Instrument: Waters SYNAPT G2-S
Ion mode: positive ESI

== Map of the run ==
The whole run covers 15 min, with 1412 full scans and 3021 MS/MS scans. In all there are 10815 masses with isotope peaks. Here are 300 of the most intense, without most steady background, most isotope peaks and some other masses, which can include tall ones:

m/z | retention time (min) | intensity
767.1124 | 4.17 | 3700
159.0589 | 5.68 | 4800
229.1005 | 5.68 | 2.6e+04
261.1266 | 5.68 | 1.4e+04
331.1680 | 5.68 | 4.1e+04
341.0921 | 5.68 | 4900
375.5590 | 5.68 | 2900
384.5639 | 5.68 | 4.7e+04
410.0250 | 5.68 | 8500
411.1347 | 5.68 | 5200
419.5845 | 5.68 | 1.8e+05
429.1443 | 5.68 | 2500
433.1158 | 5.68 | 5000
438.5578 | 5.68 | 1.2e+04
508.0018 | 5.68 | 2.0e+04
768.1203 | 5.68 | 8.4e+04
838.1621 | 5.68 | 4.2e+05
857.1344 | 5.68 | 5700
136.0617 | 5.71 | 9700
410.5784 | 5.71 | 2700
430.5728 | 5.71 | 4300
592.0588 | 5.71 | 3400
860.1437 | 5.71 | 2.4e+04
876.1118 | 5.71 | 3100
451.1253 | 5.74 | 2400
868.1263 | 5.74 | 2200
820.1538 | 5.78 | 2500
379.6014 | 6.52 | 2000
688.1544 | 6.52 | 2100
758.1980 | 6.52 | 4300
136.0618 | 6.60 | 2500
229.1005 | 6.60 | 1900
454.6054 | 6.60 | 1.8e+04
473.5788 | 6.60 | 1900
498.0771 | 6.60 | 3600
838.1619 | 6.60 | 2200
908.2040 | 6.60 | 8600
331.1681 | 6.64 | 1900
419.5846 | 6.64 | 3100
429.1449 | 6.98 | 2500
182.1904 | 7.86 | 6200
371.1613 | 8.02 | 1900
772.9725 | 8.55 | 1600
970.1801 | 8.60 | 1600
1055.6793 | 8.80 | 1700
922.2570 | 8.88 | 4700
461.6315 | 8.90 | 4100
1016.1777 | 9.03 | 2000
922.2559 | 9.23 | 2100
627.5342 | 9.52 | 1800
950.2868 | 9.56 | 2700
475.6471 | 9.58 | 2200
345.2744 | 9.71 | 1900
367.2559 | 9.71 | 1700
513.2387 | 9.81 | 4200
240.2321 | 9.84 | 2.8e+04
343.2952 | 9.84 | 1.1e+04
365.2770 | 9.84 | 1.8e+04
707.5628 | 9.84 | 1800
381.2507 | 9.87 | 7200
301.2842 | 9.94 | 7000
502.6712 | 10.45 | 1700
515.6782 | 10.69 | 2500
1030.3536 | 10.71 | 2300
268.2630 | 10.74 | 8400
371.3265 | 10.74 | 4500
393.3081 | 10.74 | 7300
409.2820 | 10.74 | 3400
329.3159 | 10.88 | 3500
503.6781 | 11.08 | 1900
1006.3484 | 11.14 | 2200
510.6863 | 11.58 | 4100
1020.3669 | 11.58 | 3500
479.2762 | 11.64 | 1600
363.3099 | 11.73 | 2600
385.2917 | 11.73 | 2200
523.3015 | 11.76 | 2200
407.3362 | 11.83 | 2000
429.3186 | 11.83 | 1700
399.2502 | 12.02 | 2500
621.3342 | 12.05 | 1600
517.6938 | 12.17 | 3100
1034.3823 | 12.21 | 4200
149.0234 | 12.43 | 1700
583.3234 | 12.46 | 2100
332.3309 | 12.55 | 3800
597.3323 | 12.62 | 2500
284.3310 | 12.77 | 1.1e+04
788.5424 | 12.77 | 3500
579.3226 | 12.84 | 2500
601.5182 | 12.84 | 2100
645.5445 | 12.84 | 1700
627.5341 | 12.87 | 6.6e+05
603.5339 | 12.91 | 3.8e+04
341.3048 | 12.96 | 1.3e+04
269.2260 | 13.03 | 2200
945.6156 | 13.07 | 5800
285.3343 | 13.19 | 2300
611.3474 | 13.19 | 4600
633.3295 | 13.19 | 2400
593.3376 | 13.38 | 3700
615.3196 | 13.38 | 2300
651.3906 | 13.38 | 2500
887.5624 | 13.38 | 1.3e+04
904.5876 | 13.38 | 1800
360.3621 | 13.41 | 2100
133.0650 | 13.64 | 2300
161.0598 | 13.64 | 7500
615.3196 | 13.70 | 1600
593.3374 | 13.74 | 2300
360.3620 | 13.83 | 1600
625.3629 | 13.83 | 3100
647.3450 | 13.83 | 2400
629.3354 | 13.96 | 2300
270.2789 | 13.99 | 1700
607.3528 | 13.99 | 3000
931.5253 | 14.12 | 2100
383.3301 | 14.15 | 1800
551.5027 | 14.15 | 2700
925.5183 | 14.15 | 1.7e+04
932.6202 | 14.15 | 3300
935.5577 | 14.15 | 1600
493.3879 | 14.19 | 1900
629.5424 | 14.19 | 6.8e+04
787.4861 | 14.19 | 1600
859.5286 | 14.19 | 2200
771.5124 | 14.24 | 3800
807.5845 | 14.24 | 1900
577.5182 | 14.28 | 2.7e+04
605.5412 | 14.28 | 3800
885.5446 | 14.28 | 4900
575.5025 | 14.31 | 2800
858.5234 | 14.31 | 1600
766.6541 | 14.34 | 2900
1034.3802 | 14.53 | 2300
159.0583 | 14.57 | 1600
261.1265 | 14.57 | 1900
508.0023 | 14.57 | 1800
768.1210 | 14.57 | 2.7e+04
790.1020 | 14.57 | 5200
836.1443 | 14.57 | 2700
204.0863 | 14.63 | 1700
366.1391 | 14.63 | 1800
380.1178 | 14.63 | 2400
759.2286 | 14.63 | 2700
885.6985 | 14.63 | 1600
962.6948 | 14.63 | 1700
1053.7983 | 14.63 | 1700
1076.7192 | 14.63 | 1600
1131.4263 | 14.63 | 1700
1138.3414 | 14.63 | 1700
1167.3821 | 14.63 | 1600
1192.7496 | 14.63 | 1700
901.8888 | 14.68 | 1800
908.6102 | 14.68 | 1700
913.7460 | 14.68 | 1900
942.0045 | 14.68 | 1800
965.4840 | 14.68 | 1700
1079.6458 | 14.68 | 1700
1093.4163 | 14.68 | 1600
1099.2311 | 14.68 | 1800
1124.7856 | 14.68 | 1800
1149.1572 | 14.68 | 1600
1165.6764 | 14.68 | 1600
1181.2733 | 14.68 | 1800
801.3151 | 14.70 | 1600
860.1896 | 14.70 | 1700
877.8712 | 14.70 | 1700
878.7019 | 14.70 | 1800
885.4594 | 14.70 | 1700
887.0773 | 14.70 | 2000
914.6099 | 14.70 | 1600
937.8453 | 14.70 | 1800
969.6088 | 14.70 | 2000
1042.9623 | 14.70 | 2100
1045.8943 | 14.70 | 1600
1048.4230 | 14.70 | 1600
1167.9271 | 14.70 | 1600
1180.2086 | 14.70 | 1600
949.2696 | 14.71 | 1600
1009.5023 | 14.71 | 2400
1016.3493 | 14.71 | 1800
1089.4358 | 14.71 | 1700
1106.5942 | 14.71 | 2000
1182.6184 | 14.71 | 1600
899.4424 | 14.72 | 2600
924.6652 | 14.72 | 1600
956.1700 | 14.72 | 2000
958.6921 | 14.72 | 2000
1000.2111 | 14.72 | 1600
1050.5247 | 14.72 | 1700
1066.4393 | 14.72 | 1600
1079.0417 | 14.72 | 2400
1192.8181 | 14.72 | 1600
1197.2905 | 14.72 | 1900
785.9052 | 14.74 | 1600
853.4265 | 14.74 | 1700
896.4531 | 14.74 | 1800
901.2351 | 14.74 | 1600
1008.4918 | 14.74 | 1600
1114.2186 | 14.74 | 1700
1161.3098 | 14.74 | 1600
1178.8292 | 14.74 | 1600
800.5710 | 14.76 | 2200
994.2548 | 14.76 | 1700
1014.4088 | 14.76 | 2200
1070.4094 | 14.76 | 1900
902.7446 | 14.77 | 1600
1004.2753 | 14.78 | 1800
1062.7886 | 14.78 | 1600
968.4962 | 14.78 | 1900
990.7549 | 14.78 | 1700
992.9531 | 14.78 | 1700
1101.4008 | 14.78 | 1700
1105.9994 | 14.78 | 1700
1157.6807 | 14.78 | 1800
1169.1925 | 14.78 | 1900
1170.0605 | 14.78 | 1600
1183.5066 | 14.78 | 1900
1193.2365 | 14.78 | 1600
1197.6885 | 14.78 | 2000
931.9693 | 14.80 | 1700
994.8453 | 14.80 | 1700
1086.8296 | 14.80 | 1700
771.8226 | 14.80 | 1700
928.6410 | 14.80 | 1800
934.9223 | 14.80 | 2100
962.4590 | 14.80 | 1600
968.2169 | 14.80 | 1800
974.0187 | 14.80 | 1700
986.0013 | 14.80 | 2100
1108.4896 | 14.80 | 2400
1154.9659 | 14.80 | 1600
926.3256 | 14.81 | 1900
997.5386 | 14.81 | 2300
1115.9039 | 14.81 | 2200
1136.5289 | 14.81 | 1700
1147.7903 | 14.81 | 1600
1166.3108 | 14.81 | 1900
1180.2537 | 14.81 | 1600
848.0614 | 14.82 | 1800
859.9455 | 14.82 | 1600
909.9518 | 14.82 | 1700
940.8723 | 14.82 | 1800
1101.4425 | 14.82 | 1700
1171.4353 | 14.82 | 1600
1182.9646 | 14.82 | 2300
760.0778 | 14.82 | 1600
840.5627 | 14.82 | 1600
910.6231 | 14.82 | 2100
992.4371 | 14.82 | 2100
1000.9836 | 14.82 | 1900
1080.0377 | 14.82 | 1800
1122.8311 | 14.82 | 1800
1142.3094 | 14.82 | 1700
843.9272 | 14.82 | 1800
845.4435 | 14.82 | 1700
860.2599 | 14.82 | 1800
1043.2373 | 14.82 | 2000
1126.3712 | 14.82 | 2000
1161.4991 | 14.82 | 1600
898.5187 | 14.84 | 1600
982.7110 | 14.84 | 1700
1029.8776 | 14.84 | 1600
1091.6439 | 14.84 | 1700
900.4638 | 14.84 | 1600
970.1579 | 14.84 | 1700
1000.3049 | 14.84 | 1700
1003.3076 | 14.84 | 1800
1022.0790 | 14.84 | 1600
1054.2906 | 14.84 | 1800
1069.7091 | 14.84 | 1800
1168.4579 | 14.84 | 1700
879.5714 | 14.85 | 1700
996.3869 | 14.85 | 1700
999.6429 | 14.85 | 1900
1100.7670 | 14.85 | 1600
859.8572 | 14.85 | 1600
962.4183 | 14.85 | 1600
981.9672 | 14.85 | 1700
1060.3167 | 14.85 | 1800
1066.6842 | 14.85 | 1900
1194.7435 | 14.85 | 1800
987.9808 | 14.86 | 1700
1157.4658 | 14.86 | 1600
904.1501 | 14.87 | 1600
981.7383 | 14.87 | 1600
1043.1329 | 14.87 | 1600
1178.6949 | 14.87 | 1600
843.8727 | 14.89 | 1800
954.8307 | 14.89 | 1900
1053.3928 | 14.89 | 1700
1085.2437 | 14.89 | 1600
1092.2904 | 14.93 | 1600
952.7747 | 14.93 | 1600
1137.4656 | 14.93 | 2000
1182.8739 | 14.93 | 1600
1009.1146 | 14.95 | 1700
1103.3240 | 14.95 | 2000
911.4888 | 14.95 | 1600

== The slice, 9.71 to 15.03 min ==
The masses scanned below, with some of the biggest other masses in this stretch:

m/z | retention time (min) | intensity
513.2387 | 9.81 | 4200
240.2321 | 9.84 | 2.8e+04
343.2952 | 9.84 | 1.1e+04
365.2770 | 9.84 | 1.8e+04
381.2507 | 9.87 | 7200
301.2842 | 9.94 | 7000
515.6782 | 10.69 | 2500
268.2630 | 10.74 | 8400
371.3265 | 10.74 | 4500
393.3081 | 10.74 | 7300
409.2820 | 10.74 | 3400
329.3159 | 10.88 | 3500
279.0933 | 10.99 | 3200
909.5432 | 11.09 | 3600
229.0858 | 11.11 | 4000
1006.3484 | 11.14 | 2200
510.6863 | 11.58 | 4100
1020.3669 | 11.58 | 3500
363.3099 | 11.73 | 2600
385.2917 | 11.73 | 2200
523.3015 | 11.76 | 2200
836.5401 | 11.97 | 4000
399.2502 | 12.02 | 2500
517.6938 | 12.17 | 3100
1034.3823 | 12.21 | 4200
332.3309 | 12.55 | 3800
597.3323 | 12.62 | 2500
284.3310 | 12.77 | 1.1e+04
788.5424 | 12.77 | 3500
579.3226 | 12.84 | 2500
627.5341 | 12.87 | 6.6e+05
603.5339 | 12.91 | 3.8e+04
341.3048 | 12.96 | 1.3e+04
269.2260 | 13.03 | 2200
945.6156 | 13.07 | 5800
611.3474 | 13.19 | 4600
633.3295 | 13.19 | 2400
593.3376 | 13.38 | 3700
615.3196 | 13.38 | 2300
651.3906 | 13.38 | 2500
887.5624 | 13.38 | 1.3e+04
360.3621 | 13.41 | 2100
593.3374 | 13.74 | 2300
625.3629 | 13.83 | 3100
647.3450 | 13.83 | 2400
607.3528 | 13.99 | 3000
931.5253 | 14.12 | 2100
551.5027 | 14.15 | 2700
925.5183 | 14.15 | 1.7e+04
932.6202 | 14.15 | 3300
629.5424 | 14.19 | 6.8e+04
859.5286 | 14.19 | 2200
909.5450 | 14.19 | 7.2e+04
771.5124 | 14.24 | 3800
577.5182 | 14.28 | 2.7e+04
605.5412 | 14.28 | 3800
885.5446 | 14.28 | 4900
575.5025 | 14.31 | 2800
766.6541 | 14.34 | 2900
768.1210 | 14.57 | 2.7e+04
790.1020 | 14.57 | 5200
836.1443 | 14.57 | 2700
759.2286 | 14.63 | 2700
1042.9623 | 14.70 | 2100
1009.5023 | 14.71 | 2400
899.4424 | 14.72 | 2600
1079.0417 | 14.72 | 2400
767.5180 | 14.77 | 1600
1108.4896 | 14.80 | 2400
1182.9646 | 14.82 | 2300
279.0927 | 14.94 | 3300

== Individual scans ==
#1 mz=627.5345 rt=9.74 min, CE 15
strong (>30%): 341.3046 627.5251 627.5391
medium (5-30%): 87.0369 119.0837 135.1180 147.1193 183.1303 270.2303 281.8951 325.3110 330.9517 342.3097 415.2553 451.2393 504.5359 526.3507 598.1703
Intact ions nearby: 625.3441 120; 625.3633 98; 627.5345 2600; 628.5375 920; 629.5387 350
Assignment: Tentative formulas, best first: C41H71O4+, score 0.09.

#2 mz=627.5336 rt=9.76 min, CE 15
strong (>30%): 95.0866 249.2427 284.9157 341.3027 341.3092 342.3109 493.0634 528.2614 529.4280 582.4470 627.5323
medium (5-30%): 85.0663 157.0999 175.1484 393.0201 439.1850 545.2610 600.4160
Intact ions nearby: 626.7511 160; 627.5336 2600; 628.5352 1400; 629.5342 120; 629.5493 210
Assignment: Ion formula probably C41H71O4+. The call may need more than this one scan.

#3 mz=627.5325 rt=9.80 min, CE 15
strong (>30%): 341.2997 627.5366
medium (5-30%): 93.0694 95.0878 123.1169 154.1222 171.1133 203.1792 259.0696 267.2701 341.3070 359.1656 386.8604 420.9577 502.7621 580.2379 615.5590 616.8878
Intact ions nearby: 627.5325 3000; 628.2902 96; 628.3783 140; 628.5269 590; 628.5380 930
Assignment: Ion formula probably C41H71O4+.

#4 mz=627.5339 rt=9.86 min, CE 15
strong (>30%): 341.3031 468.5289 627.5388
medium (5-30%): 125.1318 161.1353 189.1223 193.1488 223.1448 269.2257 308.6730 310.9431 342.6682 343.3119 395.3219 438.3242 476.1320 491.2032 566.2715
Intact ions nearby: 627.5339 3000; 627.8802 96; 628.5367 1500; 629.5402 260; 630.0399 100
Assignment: Ion formula probably C41H71O4+.

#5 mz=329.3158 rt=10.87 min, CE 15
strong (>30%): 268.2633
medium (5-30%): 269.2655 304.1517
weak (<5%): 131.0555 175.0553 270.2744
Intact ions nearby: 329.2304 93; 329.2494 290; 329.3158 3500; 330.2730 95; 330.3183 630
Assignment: C19H41N2O2+; most likely C19H40N2O2 as [M+H]+. No structure assigned. (p = 0.94).
Possible structures for C19H40N2O2 [M+H]+ (probability): N,N-dimethyl-3-(tetradecanoylamino)propan-1-amine oxide, CCCCCCCCCCCCCC(=O)NCCC[N+](C)(C)[O-]: 46%; something else: 54%
Fragment ions: 268.2633: C17H34NO+ loss of C2H7NO

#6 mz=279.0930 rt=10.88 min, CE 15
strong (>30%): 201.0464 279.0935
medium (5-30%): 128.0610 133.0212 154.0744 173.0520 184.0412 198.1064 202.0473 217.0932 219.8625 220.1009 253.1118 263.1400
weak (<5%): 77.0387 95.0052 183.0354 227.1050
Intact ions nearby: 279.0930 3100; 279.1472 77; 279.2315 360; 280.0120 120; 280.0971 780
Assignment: [M+H]+ of C18H15OP; best candidate, uncertain: Triphenylphosphine oxide, O=P(c1ccccc1)(c1ccccc1)c1ccccc1. (p = 0.68). Class: Benzene and substituted derivatives.
Possible structures for C18H15OP [M+H]+ (probability): Triphenylphosphine oxide, O=P(c1ccccc1)(c1ccccc1)c1ccccc1: 68%; something else: 32%
Fragment ions: 201.0464: C12H10OP+ loss of C6H6; 279.0935: C18H16OP+ (precursor)

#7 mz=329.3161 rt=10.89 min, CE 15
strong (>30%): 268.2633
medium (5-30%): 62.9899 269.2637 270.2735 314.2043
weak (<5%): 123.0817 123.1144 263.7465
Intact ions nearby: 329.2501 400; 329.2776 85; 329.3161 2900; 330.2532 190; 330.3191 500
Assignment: C19H41N2O2+; most likely C19H40N2O2 as [M+H]+. No structure assigned. This scan alone may not settle the call. (p = 0.90).
Possible structures for C19H40N2O2 [M+H]+ (probability): N,N-dimethyl-3-(tetradecanoylamino)propan-1-amine oxide, CCCCCCCCCCCCCC(=O)NCCC[N+](C)(C)[O-]: 42%; something else: 58%
Fragment ions: 123.1144: C9H15+; 268.2633: C17H34NO+ loss of C2H7NO

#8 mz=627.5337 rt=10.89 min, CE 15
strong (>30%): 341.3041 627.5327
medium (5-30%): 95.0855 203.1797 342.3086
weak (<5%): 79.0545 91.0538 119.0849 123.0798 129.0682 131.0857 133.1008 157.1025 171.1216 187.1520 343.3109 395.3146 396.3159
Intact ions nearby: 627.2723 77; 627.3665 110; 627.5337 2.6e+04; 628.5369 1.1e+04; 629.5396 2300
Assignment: Ion formula probably C41H71O4+.
Fragment ions: 79.0545: C6H7+; 91.0538: C7H7+; 95.0855: C7H11+; 119.0849: C9H11+; 123.0798: C8H11O+; 129.0682: C10H9+; 131.0857: C10H11+; 133.1008: C10H13+; 203.1797: C15H23+; 341.3041: C21H41O3+; 395.3146: C24H43O4+; 627.5327: C41H71O4+ (precursor)

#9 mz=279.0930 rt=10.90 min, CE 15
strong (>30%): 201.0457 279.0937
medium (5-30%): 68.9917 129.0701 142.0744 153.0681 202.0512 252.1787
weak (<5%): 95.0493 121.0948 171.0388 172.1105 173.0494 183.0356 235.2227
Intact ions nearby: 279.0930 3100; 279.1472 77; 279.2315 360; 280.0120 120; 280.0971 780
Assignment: [M+H]+ of C18H15OP, probably Triphenylphosphine oxide, O=P(c1ccccc1)(c1ccccc1)c1ccccc1. (p = 0.84). Class: Benzene and substituted derivatives.
Possible structures for C18H15OP [M+H]+ (probability): Triphenylphosphine oxide, O=P(c1ccccc1)(c1ccccc1)c1ccccc1: 84%; 2-diphenylphosphanylphenol, Oc1ccccc1P(c1ccccc1)c1ccccc1: 5%; 4-diphenylphosphanylphenol, Oc1ccc(P(c2ccccc2)c2ccccc2)cc1: 4%; something else: 7%
Fragment ions: 201.0457: C12H10OP+ from *P(=O)(c1ccccc1)c1ccccc1; 279.0937: C18H16OP+ (precursor)

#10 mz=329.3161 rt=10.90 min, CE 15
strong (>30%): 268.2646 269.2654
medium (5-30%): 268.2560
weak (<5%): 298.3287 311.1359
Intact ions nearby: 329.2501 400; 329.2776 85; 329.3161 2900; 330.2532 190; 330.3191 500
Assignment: C19H41N2O2+; most likely C19H40N2O2 as [M+H]+. No structure assigned. This scan alone may not settle the call. (p = 0.90).
Possible structures for C19H40N2O2 [M+H]+ (probability): N,N-dimethyl-3-(tetradecanoylamino)propan-1-amine oxide, CCCCCCCCCCCCCC(=O)NCCC[N+](C)(C)[O-]: 42%; something else: 58%
Fragment ions: 268.2646: C17H34NO+ loss of C2H7NO

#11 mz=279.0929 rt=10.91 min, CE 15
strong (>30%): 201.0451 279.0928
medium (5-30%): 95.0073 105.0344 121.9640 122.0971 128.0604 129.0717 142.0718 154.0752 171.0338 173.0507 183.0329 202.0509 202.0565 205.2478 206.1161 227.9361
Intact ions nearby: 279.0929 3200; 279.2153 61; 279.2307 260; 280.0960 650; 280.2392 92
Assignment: Best structure, with high confidence: Triphenylphosphine oxide, O=P(c1ccccc1)(c1ccccc1)c1ccccc1 (C18H15OP, [M+H]+). (p = 1.00).
Possible structures for C18H15OP [M+H]+ (probability): Triphenylphosphine oxide, O=P(c1ccccc1)(c1ccccc1)c1ccccc1: 100%; something else: 0%
Fragment ions: 201.0451: C12H10OP+ from *P(=O)(c1ccccc1)c1ccccc1; 279.0928: C18H16OP+ (precursor)

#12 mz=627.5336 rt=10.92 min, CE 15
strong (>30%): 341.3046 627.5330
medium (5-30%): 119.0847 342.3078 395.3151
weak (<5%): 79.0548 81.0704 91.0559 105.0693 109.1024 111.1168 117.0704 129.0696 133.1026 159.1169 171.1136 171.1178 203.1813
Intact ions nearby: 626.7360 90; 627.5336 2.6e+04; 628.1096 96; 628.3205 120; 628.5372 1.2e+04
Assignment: Ion formula probably C41H71O4+.
Fragment ions: 105.0693: C8H9+; 117.0704: C9H9+; 119.0847: C9H11+; 129.0696: C10H9+; 171.1178: C13H15+; 341.3046: C21H41O3+; 395.3151: C24H43O4+; 627.5330: C41H71O4+ (precursor)

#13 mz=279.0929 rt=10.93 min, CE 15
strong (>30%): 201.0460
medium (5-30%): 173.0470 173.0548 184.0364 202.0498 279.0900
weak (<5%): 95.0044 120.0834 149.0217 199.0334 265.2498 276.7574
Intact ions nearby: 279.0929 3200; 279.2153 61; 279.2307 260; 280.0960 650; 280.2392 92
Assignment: Best structure, with high confidence: Triphenylphosphine oxide, O=P(c1ccccc1)(c1ccccc1)c1ccccc1 (C18H15OP, [M+H]+). This scan alone may not settle the call. (p = 0.93).
Possible structures for C18H15OP [M+H]+ (probability): Triphenylphosphine oxide, O=P(c1ccccc1)(c1ccccc1)c1ccccc1: 93%; something else: 7%
Fragment ions: 201.0460: C12H10OP+ from *P(=O)(c1ccccc1)c1ccccc1; 279.0900: C18H16OP+ (precursor)

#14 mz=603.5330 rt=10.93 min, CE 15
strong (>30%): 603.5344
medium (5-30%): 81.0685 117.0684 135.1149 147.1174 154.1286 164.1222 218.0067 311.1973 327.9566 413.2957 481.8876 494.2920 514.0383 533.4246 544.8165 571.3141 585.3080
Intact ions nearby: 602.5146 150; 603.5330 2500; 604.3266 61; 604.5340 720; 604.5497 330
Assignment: Ion formula probably C39H71O4+.

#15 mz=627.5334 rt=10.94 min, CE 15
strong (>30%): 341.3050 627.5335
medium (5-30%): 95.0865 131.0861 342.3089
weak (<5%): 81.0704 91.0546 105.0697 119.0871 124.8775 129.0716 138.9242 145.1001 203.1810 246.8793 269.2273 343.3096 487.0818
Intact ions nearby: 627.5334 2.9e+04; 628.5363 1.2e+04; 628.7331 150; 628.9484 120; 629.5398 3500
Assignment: Ion formula probably C41H71O4+.
Fragment ions: 81.0704: C6H9+; 91.0546: C7H7+; 95.0865: C7H11+; 105.0697: C8H9+; 131.0861: C10H11+; 145.1001: C11H13+; 203.1810: C15H23+; 269.2273: C20H29+; 341.3050: C21H41O3+; 627.5335: C41H71O4+ (precursor)

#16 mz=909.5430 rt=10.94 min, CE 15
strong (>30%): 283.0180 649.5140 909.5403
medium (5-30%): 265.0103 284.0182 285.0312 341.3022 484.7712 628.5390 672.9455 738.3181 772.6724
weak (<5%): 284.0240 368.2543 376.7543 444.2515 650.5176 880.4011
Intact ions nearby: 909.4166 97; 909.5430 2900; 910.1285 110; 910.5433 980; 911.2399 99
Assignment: C47H83NaO13P+; most likely C47H83O13P as [M+Na]+. No structure assigned. (p = 0.75).
Fragment ions: 341.3022: C21H41O3+; 909.5403: C47H83NaO13P+ (precursor)

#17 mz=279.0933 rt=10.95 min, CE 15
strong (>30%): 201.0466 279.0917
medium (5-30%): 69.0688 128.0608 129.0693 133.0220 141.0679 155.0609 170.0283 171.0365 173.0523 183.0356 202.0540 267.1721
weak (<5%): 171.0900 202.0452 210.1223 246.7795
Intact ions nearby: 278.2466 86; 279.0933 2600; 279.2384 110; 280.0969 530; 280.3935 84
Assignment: Best structure, with high confidence: Triphenylphosphine oxide, O=P(c1ccccc1)(c1ccccc1)c1ccccc1 (C18H15OP, [M+H]+). (p = 1.00).
Possible structures for C18H15OP [M+H]+ (probability): Triphenylphosphine oxide, O=P(c1ccccc1)(c1ccccc1)c1ccccc1: 100%; something else: 0%
Fragment ions: 201.0466: C12H10OP+ from *P(=O)(c1ccccc1)c1ccccc1; 279.0917: C18H16OP+ (precursor)

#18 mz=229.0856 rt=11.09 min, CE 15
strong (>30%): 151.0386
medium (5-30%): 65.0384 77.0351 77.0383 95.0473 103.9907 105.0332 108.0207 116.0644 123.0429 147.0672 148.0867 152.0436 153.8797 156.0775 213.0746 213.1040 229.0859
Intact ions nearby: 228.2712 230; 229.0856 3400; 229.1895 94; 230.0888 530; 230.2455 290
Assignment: [M+H]+ of C14H12O3. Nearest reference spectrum oxybenzone, COc1ccc(C(=O)c2ccccc2)c(O)c1; the fit is partial, so an isomer is as likely. The isomer Benzylparaben (O=C(OCc1ccccc1)c1ccc(O)cc1) fits about as well.
Fragment ions: 65.0384: C5H5+; 77.0383: C6H5+; 95.0473: C6H7O+; 105.0332: C7H5O+; 123.0429: C7H7O2+; 151.0386: C8H7O3+ loss of C6H6; 229.0859: C14H13O3+ (precursor)

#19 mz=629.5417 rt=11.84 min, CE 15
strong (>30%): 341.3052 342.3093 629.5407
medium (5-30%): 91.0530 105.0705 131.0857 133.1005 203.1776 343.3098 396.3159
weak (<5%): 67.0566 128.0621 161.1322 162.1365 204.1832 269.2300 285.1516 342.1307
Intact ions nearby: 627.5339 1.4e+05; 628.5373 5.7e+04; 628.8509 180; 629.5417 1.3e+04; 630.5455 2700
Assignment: Ion formula probably C41H71O4+. The selected precursor is its M+2 isotope peak. (p = 0.52)

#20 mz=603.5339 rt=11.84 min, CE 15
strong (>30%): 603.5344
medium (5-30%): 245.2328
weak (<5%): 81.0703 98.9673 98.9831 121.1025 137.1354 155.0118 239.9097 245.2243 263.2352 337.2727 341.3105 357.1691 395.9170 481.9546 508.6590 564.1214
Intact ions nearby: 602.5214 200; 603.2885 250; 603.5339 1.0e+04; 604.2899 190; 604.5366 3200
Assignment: No confident match or formula.

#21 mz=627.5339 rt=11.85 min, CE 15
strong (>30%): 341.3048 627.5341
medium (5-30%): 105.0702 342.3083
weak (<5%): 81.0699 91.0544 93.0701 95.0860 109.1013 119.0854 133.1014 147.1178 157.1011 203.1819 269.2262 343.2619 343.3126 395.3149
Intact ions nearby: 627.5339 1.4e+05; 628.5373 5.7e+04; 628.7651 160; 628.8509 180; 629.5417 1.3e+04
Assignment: Ion formula probably C41H71O4+.
Fragment ions: 81.0699: C6H9+; 91.0544: C7H7+; 95.0860: C7H11+; 105.0702: C8H9+; 109.1013: C8H13+; 119.0854: C9H11+; 133.1014: C10H13+; 269.2262: C20H29+; 341.3048: C21H41O3+; 343.2619: C23H35O2+; 395.3149: C24H43O4+; 627.5341: C41H71O4+ (precursor)

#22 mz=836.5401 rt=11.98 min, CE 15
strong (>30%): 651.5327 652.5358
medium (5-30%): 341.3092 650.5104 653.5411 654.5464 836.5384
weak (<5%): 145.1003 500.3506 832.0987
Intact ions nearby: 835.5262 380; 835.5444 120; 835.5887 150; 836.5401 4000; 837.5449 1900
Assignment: PS 40:6, C46H78NO10P, [M+H]+; phosphatidylserine by its class-specific fragments. Only the total of carbons and double bonds is known.
Fragment ions: 145.1003: C11H13+; 836.5384: C46H79NO10P+ (precursor)

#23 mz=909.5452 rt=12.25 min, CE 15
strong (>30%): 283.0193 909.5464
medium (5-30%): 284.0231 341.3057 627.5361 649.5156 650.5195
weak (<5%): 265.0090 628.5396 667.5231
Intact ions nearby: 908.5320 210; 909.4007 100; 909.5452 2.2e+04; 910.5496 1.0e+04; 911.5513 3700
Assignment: A weak lead: PI 38:4, C47H83O13P, [M+Na]+. This scan alone may not settle the call. (p = 0.69).
Fragment ions: 341.3057: C21H41O3+; 909.5464: C47H83NaO13P+ (precursor)

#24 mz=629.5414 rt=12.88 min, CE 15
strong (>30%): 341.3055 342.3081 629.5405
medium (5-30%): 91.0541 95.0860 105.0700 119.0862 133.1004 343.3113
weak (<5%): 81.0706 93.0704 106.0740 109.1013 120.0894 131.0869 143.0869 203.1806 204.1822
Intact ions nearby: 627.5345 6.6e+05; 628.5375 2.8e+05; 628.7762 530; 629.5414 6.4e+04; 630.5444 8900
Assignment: Ion formula probably C41H71O4+. The selected precursor is its M+2 isotope peak. (p = 0.53)

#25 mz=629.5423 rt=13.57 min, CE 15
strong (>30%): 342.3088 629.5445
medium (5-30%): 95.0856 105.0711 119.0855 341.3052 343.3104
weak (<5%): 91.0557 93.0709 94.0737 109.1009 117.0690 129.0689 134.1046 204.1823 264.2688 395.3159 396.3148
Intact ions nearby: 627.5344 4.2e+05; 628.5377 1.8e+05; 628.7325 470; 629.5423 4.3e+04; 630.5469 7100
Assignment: Ion formula probably C41H71O4+. The selected precursor is its M+2 isotope peak. (p = 0.59)

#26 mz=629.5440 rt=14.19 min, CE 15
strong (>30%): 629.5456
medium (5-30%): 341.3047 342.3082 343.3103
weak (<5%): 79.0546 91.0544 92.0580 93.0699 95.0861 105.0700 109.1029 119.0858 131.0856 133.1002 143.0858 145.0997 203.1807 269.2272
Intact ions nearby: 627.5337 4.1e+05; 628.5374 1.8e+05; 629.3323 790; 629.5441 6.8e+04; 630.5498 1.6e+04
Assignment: Tentative formulas, best first: C36H73N2O6+, score 0.26.

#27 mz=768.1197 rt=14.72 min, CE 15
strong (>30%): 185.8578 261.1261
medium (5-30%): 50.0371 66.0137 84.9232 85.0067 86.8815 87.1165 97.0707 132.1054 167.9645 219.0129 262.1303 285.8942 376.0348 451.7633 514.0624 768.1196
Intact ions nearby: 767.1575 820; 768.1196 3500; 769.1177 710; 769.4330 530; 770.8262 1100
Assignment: Coenzyme a, CC(C)(COP(=O)(O)OP(=O)(O)OCC1OC(n2cnc3c(N)ncnc32)C(O)C1OP(=O)(O)O)C(O)C(=O)NCCC(=O)NCCS or a close isomer (C21H36N7O16P3S, [M+H]+). (p = 0.92).
Possible structures for C21H36N7O16P3S [M+H]+ (probability): Coenzyme a, CC(C)(COP(=O)(O)OP(=O)(O)OCC1OC(n2cnc3c(N)ncnc32)C(O)C1OP(=O)(O)O)C(O)C(=O)NCCC(=O)NCCS: 34%; CC(C)(COP(=O)(O)OP(=O)(O)OCC1OC(n2cnc3c(N)ncnc32)C(OP(=O)(O)O)C1O)C(O)C(=O)NCCC(=O)NCCS: 10%; CC(C)(CC(O)C(=O)NCCC(=O)NCCS)OP(=O)(O)OP(=O)(O)OCC1OC(n2cnc3c(N)ncnc32)C(O)C1OP(=O)(O)O: 6%; something else: 50%
Fragment ions: 87.1165: C6H15+; 285.8942: C4H2NO8P2S+; 768.1196: C21H37N7O16P3S+ (precursor)

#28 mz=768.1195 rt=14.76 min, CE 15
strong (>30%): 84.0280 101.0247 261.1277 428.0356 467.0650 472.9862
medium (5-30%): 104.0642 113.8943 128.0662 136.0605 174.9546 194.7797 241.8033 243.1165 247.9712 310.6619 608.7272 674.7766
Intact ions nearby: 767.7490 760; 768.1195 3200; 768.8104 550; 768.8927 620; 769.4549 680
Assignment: Coenzyme a, CC(C)(COP(=O)(O)OP(=O)(O)OCC1OC(n2cnc3c(N)ncnc32)C(O)C1OP(=O)(O)O)C(O)C(=O)NCCC(=O)NCCS or a close isomer (C21H36N7O16P3S, [M+H]+). (p = 0.91). Class: Purine nucleotides.
Possible structures for C21H36N7O16P3S [M+H]+ (probability): Coenzyme a, CC(C)(COP(=O)(O)OP(=O)(O)OCC1OC(n2cnc3c(N)ncnc32)C(O)C1OP(=O)(O)O)C(O)C(=O)NCCC(=O)NCCS: 34%; CC(C)(CC(O)C(=O)NCCC(=O)NCCS)OP(=O)(O)OP(=O)(O)OCC1OC(n2cnc3c(N)ncnc32)C(O)C1OP(=O)(O)O: 16%; CC(C)(COP(=O)(O)OP(=O)(O)OCC1OC(n2cnc3c(N)ncnc32)C(OP(=O)(O)O)C1O)C(O)C(=O)NCCC(=O)NCCS: 7%; something else: 43%

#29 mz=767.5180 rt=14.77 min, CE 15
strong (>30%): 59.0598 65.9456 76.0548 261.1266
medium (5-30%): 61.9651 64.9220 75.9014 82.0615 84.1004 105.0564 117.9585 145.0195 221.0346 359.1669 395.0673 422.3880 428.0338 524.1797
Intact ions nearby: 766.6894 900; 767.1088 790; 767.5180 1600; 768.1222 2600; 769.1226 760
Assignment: No annotation. The spectrum may be mixed.

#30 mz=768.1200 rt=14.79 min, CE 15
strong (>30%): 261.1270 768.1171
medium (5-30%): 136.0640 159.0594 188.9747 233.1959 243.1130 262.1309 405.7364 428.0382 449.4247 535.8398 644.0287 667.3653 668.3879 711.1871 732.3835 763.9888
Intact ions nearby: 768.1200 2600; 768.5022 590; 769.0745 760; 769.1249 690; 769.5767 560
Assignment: Coenzyme a, CC(C)(COP(=O)(O)OP(=O)(O)OCC1OC(n2cnc3c(N)ncnc32)C(O)C1OP(=O)(O)O)C(O)C(=O)NCCC(=O)NCCS or a close isomer (C21H36N7O16P3S, [M+H]+). (p = 1.00).
Possible structures for C21H36N7O16P3S [M+H]+ (probability): Coenzyme a, CC(C)(COP(=O)(O)OP(=O)(O)OCC1OC(n2cnc3c(N)ncnc32)C(O)C1OP(=O)(O)O)C(O)C(=O)NCCC(=O)NCCS: 34%; CC(C)(COP(=O)(O)OP(=O)(O)OCC1OC(n2cnc3c(N)ncnc32)C(OP(=O)(O)O)C1O)C(O)C(=O)NCCC(=O)NCCS: 21%; CC(C)(CC(O)C(=O)NCCC(=O)NCCS)OP(=O)(O)OP(=O)(O)OCC1OC(n2cnc3c(N)ncnc32)C(O)C1OP(=O)(O)O: 16%; CC(C)(COP(=O)(OCC1OC(n2cnc3c(N)ncnc32)C(O)C1OP(=O)(O)O)OP(=O)(O)O)C(O)C(=O)NCCC(=O)NCCS: 4%; something else: 25%
Fragment ions: 159.0594: C6H11N2OS+; 233.1959: C10H25N4O2+; 768.1171: C21H37N7O16P3S+ (precursor)

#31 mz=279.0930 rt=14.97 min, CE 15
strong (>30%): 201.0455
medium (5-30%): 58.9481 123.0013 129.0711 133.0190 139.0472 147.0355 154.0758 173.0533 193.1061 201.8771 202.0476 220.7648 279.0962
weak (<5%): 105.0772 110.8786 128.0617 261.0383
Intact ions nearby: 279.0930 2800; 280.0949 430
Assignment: Best structure, with high confidence: Triphenylphosphine oxide, O=P(c1ccccc1)(c1ccccc1)c1ccccc1 (C18H15OP, [M+H]+). (p = 0.95).
Possible structures for C18H15OP [M+H]+ (probability): Triphenylphosphine oxide, O=P(c1ccccc1)(c1ccccc1)c1ccccc1: 95%; something else: 5%
Fragment ions: 201.0455: C12H10OP+ from *P(=O)(c1ccccc1)c1ccccc1

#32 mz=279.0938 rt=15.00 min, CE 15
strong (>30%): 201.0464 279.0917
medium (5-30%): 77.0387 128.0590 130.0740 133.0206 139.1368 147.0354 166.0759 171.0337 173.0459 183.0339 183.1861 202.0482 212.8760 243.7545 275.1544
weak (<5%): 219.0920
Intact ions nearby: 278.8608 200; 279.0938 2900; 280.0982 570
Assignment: Best structure, with high confidence: Triphenylphosphine oxide, O=P(c1ccccc1)(c1ccccc1)c1ccccc1 (C18H15OP, [M+H]+). (p = 1.00).
Possible structures for C18H15OP [M+H]+ (probability): Triphenylphosphine oxide, O=P(c1ccccc1)(c1ccccc1)c1ccccc1: 100%; something else: 0%
Fragment ions: 201.0464: C12H10OP+ from *P(=O)(c1ccccc1)c1ccccc1; 279.0917: C18H16OP+ (precursor)

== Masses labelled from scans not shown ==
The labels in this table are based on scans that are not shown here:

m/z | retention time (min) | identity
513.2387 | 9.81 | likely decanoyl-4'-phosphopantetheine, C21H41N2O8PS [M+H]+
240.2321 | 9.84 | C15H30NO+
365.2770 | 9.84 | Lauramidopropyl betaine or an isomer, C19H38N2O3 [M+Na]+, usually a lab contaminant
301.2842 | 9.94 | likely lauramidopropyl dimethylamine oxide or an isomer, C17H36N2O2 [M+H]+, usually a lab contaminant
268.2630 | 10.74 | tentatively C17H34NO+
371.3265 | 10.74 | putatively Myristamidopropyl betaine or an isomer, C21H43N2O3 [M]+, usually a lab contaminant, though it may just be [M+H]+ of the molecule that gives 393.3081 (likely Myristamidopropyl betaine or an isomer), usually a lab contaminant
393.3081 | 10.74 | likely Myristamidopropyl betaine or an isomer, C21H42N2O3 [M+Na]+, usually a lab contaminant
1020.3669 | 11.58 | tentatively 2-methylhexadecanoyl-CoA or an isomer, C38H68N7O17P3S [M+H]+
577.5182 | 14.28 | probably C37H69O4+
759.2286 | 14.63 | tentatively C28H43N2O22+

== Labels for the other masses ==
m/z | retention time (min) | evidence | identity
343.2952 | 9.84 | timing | probably [M+H]+ of the molecule that gives 365.2770 (Lauramidopropyl betaine or an isomer), usually a lab contaminant
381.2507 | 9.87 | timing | probably [M+K]+ of the molecule that gives 365.2770 (Lauramidopropyl betaine or an isomer), usually a lab contaminant
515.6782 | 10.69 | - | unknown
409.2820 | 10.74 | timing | probably [M+K]+ of the molecule that gives 393.3081 (likely Myristamidopropyl betaine or an isomer), usually a lab contaminant
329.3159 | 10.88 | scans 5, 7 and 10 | probably C19H40N2O2 [M+H]+
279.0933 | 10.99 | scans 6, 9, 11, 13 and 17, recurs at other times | likely Triphenylphosphine oxide, C18H15OP [M+H]+, usually a lab contaminant (perhaps background, or a peak's tail)
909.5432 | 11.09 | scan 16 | probably C47H83O13P [M+Na]+
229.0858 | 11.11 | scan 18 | tentatively oxybenzone or an isomer, C14H12O3 [M+H]+
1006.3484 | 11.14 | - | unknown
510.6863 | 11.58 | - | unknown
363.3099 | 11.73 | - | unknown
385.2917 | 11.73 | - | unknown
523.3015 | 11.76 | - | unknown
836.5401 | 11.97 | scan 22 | PS 40:6, C46H78NO10P [M+H]+
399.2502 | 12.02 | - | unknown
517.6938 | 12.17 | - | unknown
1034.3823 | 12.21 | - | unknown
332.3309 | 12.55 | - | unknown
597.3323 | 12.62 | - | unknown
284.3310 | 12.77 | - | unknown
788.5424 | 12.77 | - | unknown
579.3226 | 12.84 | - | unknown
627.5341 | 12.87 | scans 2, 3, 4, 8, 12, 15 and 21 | tentatively C41H71O4+
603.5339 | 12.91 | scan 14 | tentatively C39H71O4+
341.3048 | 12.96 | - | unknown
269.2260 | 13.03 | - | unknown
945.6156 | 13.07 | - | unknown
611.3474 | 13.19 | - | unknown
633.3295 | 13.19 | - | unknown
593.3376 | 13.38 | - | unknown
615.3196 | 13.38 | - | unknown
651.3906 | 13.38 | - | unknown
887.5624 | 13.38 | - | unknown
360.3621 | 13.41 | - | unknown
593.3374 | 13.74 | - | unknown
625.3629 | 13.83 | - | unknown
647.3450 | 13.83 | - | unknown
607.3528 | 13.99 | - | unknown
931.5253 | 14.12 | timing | probably [M+2Na-H]+ of the molecule that gives 909.5450 (tentatively PI 38:4)
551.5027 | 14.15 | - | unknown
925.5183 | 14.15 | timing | probably [M+K]+ of the molecule that gives 909.5450 (tentatively PI 38:4)
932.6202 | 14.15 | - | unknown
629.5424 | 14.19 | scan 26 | unknown
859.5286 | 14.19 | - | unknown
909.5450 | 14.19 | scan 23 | tentatively PI 38:4, C47H83O13P [M+Na]+
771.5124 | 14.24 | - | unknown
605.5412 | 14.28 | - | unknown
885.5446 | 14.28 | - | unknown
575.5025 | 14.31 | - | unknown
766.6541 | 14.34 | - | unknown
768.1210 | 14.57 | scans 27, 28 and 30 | Coenzyme a or an isomer, C21H36N7O16P3S [M+H]+
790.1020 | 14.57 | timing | probably [M+Na]+ of the molecule that gives 768.1210 (Coenzyme a or an isomer)
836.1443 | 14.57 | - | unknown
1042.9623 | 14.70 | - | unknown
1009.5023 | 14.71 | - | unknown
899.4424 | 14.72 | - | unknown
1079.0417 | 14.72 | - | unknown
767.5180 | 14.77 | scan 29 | unknown
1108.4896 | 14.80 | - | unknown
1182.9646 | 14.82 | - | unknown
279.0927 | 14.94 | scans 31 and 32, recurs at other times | Triphenylphosphine oxide, C18H15OP [M+H]+, usually a lab contaminant (perhaps background, or a peak's tail)

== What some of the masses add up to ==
- At 9.84 min, 3 masses probably come from one molecule, Lauramidopropyl betaine or an isomer (C19H38N2O3), usually a lab contaminant: 365.2770 [M+Na]+, 343.2952 [M+H]+ and 381.2507 [M+K]+.
- At 10.74 min, 2 masses probably come from one molecule, likely Myristamidopropyl betaine or an isomer (C21H42N2O3), usually a lab contaminant: 393.3081 [M+Na]+ and 409.2820 [M+K]+.
- At 14.19 min, 3 masses probably come from one molecule, tentatively PI 38:4 (C47H83O13P): 909.5450 [M+Na]+, 925.5183 [M+K]+ and 931.5253 [M+2Na-H]+.
- At 14.57 min, 2 masses probably come from one molecule, Coenzyme a or an isomer (C21H36N7O16P3S): 768.1210 [M+H]+ and 790.1020 [M+Na]+.